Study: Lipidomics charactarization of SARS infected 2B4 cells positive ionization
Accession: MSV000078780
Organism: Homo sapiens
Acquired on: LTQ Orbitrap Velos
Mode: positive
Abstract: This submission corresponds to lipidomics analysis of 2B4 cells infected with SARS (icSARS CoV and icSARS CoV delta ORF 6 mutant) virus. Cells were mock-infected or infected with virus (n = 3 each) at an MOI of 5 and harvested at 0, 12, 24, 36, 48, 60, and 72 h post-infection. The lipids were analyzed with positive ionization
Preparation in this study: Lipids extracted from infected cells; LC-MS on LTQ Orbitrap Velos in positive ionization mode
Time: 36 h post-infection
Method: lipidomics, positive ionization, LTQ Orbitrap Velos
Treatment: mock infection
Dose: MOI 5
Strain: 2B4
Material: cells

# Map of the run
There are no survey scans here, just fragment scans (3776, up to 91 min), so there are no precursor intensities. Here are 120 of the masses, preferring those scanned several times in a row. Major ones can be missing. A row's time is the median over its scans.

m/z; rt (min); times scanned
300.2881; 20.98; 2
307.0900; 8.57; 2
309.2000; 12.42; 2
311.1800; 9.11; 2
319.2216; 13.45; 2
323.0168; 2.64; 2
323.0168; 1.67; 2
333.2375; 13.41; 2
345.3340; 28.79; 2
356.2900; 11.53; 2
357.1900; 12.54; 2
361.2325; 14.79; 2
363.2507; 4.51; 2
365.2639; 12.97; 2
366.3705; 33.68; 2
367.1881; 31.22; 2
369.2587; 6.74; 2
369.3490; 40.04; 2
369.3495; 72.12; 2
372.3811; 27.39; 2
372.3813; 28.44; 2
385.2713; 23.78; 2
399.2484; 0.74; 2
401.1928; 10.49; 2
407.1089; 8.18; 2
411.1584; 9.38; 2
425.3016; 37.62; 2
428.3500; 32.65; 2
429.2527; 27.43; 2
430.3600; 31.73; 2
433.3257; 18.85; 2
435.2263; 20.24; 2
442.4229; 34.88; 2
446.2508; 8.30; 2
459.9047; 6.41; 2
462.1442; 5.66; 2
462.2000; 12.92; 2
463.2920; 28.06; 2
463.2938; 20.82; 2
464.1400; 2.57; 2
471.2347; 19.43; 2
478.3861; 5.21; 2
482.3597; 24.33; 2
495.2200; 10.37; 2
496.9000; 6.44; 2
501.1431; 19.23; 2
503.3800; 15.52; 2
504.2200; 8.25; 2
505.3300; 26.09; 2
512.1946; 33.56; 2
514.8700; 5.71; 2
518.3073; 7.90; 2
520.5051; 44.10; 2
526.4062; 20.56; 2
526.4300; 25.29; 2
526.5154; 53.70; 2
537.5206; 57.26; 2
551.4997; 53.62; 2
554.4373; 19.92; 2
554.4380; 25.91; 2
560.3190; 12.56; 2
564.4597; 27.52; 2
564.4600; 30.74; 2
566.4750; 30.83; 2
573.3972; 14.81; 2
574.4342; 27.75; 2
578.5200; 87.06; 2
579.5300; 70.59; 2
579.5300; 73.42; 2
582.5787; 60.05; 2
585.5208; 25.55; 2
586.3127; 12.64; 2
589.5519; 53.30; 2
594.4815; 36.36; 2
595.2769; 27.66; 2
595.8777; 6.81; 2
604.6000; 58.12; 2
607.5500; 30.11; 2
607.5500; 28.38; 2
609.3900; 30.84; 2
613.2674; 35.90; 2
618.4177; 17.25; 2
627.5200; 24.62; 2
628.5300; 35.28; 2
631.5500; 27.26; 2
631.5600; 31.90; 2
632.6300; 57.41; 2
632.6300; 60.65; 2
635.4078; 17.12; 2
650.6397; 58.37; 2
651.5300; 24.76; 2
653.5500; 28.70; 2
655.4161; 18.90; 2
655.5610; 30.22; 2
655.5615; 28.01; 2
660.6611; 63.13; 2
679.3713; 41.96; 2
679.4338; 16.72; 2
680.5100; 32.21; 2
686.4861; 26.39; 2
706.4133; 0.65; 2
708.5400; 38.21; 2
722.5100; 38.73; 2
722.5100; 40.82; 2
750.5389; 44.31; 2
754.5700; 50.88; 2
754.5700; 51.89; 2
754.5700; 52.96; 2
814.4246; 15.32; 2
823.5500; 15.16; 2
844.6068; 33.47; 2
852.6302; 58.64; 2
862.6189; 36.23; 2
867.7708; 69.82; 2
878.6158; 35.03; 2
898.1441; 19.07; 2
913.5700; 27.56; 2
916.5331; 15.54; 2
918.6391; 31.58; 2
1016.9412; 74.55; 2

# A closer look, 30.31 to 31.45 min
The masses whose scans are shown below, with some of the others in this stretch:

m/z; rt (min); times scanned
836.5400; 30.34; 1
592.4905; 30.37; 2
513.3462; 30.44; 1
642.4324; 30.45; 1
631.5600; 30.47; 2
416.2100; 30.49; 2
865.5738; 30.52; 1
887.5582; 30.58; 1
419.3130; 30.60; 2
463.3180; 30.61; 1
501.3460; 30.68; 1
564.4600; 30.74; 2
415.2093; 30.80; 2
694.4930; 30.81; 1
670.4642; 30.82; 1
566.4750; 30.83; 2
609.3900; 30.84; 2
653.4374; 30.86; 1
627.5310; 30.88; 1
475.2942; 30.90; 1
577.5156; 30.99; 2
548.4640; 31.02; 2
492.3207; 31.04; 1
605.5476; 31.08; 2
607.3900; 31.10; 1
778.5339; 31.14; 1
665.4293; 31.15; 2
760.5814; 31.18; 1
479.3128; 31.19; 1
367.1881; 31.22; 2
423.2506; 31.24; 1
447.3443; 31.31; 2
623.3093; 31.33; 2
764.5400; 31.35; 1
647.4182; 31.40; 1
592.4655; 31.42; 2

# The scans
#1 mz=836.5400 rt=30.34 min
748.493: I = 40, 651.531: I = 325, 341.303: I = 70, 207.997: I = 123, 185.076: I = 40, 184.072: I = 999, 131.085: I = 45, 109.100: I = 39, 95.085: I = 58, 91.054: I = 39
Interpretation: phosphatidylserine; PS 40:6; C46H78NO10P; [M+H]+.
Assigned peaks: 95.085 C7H11+ | 131.085 C10H11+ | 341.303 C21H41O3+

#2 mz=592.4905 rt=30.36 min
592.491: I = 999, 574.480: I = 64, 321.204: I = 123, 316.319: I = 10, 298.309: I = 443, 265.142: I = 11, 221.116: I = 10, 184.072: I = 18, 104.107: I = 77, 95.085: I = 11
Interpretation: C36H66NO5+ fits the precursor's mass; [M+H]+ of C36H65NO5. Structure not assigned.
Assigned peaks: 104.107 C5H14NO+ | 298.309 C19H40NO+ | 321.204 C19H29O4+ | 574.480 C36H64NO4+ (loss of H2O) | 592.491 C36H66NO5+ precursor

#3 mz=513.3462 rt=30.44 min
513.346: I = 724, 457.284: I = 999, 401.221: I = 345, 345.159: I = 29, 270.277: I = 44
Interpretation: Best ion formula, uncertain: C32H50O3P+.
Assigned peaks: 401.221 C24H34O3P+ | 457.284 C28H42O3P+ (loss of C4H8) | 513.346 C32H50O3P+ precursor
Possible structures for C32H49O3P [M+H]+ (probability): CC(C)COp1oc2c(C(C)(C)C)cc(C(C)(C)C)cc2c2cc(C(C)(C)C)cc(C(C)(C)C)c2o1 0.12 | CCCCOp1oc2c(C(C)(C)C)cc(C(C)(C)C)cc2c2cc(C(C)(C)C)cc(C(C)(C)C)c2o1 (in silico) 0.08 | CC(C)COp1oc2c(CC(C)C)cc(CC(C)C)cc2c2cc(CC(C)C)cc(CC(C)C)c2o1 0.04 | something else 0.76

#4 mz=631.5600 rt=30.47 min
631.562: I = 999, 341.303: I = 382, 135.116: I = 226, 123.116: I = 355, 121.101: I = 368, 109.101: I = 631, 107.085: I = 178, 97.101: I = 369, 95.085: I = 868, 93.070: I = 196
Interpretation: Ion C41H75O4+, likely [M+H-H2O]+ of C41H76O5; structure open. Likely class: Glycerolipids.
Assigned peaks: 93.070 C7H9+ | 95.085 C7H11+ | 97.101 C7H13+ | 107.085 C8H11+ | 109.101 C8H13+ | 121.101 C9H13+ | 123.116 C9H15+ | 135.116 C10H15+ | 341.303 C21H41O3+ | 631.562 C41H75O4+ precursor

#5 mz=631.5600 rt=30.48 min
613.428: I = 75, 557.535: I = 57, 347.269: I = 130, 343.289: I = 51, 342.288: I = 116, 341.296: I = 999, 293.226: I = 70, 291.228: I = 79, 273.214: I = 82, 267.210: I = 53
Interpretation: Ion formula C41H75O4+; adduct and structure open. This scan alone may not settle the call. Some main peaks are unassigned, so the spectrum may be mixed.

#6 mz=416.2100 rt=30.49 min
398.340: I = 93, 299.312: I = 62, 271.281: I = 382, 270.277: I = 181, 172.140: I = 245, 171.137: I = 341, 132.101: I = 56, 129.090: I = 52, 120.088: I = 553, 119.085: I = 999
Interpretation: Small ions: 171.137 C10H19O2+, 132.101 C6H14NO2+, 129.090 C7H13O2+, 119.085 C9H11+.

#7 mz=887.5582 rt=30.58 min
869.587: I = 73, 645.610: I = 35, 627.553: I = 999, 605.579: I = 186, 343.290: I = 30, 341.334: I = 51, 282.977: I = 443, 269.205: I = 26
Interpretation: Ion C47H84O13P+, likely [M+H]+ of C47H83O13P; structure open. This scan alone may not settle the call.
Assigned peaks: 627.553 C38H75O6+

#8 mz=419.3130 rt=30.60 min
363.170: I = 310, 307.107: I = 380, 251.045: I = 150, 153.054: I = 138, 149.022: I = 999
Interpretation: Ion C26H43O4+, likely [M+H]+ of C26H42O4; structure open. Likely class: Benzene and substituted derivatives.
Assigned peaks: 149.022 C8H5O3+ | 153.054 C8H9O3+

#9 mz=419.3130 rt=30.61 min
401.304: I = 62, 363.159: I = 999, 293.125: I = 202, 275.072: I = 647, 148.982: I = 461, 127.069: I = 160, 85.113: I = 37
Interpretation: Ion formula C26H43O4+; adduct and structure open. This scan alone may not settle the call. Some main peaks are unassigned, so the spectrum may be mixed.

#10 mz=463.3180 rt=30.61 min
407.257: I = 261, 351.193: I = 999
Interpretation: Candidate ion formulas, none certain: C31H43O3+ 0.86. If C31H43O3+: fragments: 407.257 C27H35O3+, 351.193 C23H27O3+. Neutral losses: C4H8 to 407.257.

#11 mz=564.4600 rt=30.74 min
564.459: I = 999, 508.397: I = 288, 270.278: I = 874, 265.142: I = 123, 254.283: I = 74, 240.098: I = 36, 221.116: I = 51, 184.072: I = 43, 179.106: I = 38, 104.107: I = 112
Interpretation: Best formula C34H61NO5 as [M+H]+; not identified further.
Assigned peaks: 104.107 C5H14NO+ | 179.106 C11H15O2+ | 221.116 C13H17O3+ | 254.283 C17H36N+ | 265.142 C15H21O4+ | 270.278 C17H36NO+ | 508.397 C30H54NO5+ (loss of C4H8) | 564.459 C34H62NO5+ precursor

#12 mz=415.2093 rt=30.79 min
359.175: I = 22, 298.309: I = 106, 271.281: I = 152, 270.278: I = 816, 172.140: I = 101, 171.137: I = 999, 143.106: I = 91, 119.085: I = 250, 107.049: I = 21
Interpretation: Small ions: 171.137 C10H19O2+, 143.106 C8H15O2+, 119.085 C9H11+.

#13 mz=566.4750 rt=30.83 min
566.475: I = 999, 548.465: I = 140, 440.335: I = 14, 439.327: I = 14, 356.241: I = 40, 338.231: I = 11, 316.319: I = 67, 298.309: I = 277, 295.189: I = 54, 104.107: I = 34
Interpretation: Formula only (level 4): C34H63NO5, [M+H]+.
Assigned peaks: 104.107 C5H14NO+ | 295.189 C17H27O4+ | 298.309 C19H40NO+ | 316.319 C19H42NO2+ | 338.231 C19H32NO4+ | 356.241 C19H34NO5+ | 440.335 C25H46NO5+ | 548.465 C34H62NO4+ (loss of H2O) | 566.475 C34H64NO5+ precursor

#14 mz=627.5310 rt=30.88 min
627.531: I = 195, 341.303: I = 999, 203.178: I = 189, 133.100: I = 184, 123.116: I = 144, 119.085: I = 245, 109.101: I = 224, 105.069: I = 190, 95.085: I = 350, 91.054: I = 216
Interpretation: Ion C41H71O4+, likely [M+H-H2O]+ of C41H72O5; structure open. Likely class: Glycerolipids.
Assigned peaks: 91.054 C7H7+ | 95.085 C7H11+ | 105.069 C8H9+ | 109.101 C8H13+ | 119.085 C9H11+ | 123.116 C9H15+ | 133.100 C10H13+ | 203.178 C15H23+ | 341.303 C21H41O3+ | 627.531 C41H71O4+ precursor

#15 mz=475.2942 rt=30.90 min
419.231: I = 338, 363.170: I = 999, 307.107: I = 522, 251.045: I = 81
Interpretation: Ion C28H44O4P+, likely [M+H]+ of C28H43O4P; structure open. Likely class: Organic phosphoric acids and derivatives.
Assigned peaks: 251.045 C12H12O4P+ | 307.107 C16H20O4P+ | 363.170 C20H28O4P+ | 419.231 C24H36O4P+ (loss of C4H8)
Possible structures for C28H43O4P [M+H]+ (probability): bis(2,4-ditert-butylphenyl) hydrogen phosphate, CC(C)(C)c1ccc(OP(=O)(O)Oc2ccc(C(C)(C)C)cc2C(C)(C)C)c(C(C)(C)C)c1 0.36 | something else 0.64

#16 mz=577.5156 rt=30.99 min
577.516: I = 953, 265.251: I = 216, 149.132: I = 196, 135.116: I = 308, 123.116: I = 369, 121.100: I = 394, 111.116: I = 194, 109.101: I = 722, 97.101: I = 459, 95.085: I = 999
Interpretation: Ion formula C37H69O4+; adduct and structure open. Likely class: Glycerolipids.
Assigned peaks: 95.085 C7H11+ | 97.101 C7H13+ | 109.101 C8H13+ | 111.116 C8H15+ | 121.100 C9H13+ | 123.116 C9H15+ | 135.116 C10H15+ | 149.132 C11H17+ | 265.251 C18H33O+ | 577.516 C37H69O4+ precursor

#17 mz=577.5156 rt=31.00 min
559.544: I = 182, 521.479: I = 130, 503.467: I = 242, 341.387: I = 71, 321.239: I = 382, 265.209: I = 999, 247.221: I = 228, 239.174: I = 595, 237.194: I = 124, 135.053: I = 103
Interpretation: Ion formula C37H69O4+; adduct and structure open. This scan alone may not settle the call.

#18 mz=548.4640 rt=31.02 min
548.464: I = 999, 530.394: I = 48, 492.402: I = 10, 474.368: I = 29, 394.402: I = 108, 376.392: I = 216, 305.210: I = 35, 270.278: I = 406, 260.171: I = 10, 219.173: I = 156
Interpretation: Best ion formula, uncertain: C34H62NO4+. This scan alone may not settle the call.
Assigned peaks: 219.173 C15H23O+ | 270.278 C17H36NO+ | 305.210 C19H29O3+ | 376.392 C26H50N+ | 394.402 C26H52NO+ | 548.464 C34H62NO4+ precursor

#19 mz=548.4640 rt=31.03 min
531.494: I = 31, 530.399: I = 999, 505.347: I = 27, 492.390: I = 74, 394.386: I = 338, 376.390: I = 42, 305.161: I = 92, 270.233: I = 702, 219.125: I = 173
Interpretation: Best ion formula, uncertain: C34H62NO4+. This scan alone may not settle the call.

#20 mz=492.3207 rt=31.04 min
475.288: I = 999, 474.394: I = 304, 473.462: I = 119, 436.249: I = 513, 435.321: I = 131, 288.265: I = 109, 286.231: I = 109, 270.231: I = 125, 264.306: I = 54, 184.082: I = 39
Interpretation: Best ion formula, uncertain: C28H47NO4P+. This ion alone may not settle the call.

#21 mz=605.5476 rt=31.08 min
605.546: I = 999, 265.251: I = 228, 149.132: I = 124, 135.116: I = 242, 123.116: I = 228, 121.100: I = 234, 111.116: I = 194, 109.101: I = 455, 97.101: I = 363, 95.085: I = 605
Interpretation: Ion formula C39H73O4+; adduct and structure open. Likely class: Glycerolipids.
Assigned peaks: 95.085 C7H11+ | 97.101 C7H13+ | 109.101 C8H13+ | 111.116 C8H15+ | 121.100 C9H13+ | 123.116 C9H15+ | 135.116 C10H15+ | 149.132 C11H17+ | 265.251 C18H33O+ | 605.546 C39H73O4+ precursor

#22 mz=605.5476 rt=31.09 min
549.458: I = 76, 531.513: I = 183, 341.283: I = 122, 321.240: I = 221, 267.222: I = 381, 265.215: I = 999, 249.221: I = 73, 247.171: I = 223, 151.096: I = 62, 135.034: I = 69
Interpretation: Best ion formula, uncertain: C39H73O4+. This scan alone may not settle the call.
Assigned peaks: 151.096 C6H15O4+ | 249.221 C17H29O+ | 265.215 C17H29O2+ | 321.240 C20H33O3+

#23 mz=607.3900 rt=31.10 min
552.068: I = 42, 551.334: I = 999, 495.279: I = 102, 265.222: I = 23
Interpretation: Best ion formula, uncertain: C38H56O4P+. This scan alone may not settle the call. Some main peaks are unassigned, so the spectrum may be mixed.

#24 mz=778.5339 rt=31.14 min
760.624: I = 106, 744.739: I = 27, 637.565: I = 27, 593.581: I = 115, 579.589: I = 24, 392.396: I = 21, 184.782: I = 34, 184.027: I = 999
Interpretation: Best ion formula, uncertain: C44H77NO8P+. This scan alone may not settle the call.
Assigned peaks: 184.027 C8H9O3P+•

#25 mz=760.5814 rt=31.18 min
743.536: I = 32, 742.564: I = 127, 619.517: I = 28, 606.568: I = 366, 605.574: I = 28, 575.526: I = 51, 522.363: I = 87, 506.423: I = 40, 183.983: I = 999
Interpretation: Ion formula C42H83NO8P+; adduct and structure open. This scan alone may not settle the call. Some main peaks are unassigned, so the spectrum may be mixed.

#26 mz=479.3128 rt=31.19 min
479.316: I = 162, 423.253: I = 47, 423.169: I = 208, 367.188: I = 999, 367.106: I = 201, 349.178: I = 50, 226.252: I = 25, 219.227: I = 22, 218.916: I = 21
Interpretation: Candidate ion formulas, none certain: C31H43O4+ 0.34.

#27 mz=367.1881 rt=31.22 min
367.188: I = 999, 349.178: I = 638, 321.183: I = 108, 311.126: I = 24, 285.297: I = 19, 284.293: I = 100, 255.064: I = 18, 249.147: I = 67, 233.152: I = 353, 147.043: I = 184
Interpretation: Ion formula C23H27O4+; adduct and structure open.
Assigned peaks: 147.043 C9H7O2+ | 233.152 C15H21O2+ | 249.147 C15H21O3+ | 321.183 C22H25O2+ (loss of CH2O2) | 349.178 C23H25O3+ (loss of H2O) | 367.188 C23H27O4+ precursor

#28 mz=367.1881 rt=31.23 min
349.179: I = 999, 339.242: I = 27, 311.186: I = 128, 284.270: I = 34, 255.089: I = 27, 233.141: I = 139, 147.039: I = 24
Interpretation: Ion formula C23H27O4+; adduct and structure open. This scan alone may not settle the call.
Assigned peaks: 349.179 C23H25O3+ (loss of H2O)

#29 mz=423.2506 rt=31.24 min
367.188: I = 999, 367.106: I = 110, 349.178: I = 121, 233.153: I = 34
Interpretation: Candidate ion formulas, none certain: C27H35O4+ 0.80. If C27H35O4+: peaks explained: 367.188 C23H27O4+, 349.178 C23H25O3+. Neutral losses: C4H8 to 367.188.

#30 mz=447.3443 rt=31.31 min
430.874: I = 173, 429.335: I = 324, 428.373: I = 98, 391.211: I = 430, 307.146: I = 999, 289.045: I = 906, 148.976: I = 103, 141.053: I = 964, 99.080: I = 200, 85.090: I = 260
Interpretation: Best ion formula, uncertain: C28H47O4+. Some main peaks are unassigned, so the spectrum may be mixed.

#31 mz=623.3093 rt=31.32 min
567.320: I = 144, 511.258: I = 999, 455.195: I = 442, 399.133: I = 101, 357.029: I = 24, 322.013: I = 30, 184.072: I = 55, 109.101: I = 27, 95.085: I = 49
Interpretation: Candidate ion formulas, none certain: C26H47N4O13+ 0.08.

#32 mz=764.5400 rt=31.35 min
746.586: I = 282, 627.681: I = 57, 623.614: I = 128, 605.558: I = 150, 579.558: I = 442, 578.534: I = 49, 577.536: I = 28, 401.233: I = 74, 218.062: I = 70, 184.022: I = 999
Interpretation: Best ion formula, uncertain: C40H79NO10P+. This scan alone may not settle the call.

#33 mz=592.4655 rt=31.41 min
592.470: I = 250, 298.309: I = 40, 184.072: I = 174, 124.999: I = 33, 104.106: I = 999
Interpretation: Ion C32H67NO6P+, likely [M+H]+ of C32H66NO6P; structure open. Likely class: Glycerophospholipids.
Assigned peaks: 104.106 C5H14NO+ | 184.072 C5H15NO4P+ | 298.309 C19H40NO+ | 592.470 C32H67NO6P+ precursor

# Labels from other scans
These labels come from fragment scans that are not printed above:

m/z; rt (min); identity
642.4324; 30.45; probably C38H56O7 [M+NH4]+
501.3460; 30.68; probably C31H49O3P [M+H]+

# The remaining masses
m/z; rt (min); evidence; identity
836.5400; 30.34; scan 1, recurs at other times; PS 40:6, C46H78NO10P [M+H]+ (perhaps background, or a peak's tail)
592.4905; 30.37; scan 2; probably C36H65NO5 [M+H]+
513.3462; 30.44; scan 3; tentatively C32H50O3P+
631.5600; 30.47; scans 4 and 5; probably C41H76O5 [M+H-H2O]+
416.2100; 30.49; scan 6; unassigned
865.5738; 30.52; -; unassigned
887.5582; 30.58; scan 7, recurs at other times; probably C47H83O13P [M+H]+ (perhaps background, or a peak's tail)
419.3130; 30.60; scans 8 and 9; probably C26H42O4 [M+H]+
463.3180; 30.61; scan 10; unassigned
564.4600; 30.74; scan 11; probably C34H61NO5 [M+H]+
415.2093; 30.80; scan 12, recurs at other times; unassigned (perhaps background, or a peak's tail)
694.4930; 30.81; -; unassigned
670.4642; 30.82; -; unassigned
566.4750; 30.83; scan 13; probably C34H63NO5 [M+H]+
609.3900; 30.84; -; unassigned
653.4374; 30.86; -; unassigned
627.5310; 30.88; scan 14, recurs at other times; probably C41H72O5 [M+H-H2O]+ (perhaps background, or a peak's tail)
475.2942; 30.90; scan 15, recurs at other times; probably C28H43O4P [M+H]+ (perhaps background, or a peak's tail)
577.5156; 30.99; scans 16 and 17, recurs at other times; C37H69O4+ (perhaps background, or a peak's tail)
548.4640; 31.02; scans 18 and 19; tentatively C34H62NO4+
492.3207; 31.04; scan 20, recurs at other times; tentatively C28H47NO4P+ (perhaps background, or a peak's tail)
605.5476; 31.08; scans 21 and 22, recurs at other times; C39H73O4+ (perhaps background, or a peak's tail)
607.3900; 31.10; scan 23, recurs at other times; tentatively C38H56O4P+ (the spectrum may be mixed) (perhaps background, or a peak's tail)
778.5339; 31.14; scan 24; tentatively C44H77NO8P+
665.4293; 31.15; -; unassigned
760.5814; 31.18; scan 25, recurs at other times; probably C42H83NO8P+ (the spectrum may be mixed) (perhaps background, or a peak's tail)
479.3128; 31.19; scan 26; unassigned
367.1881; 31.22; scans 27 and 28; C23H27O4+
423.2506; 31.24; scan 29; unassigned
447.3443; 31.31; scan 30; tentatively C28H47O4+ (the spectrum may be mixed)
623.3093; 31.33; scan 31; unassigned
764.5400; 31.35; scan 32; tentatively C40H79NO10P+
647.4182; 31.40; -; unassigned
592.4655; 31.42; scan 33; probably C32H66NO6P [M+H]+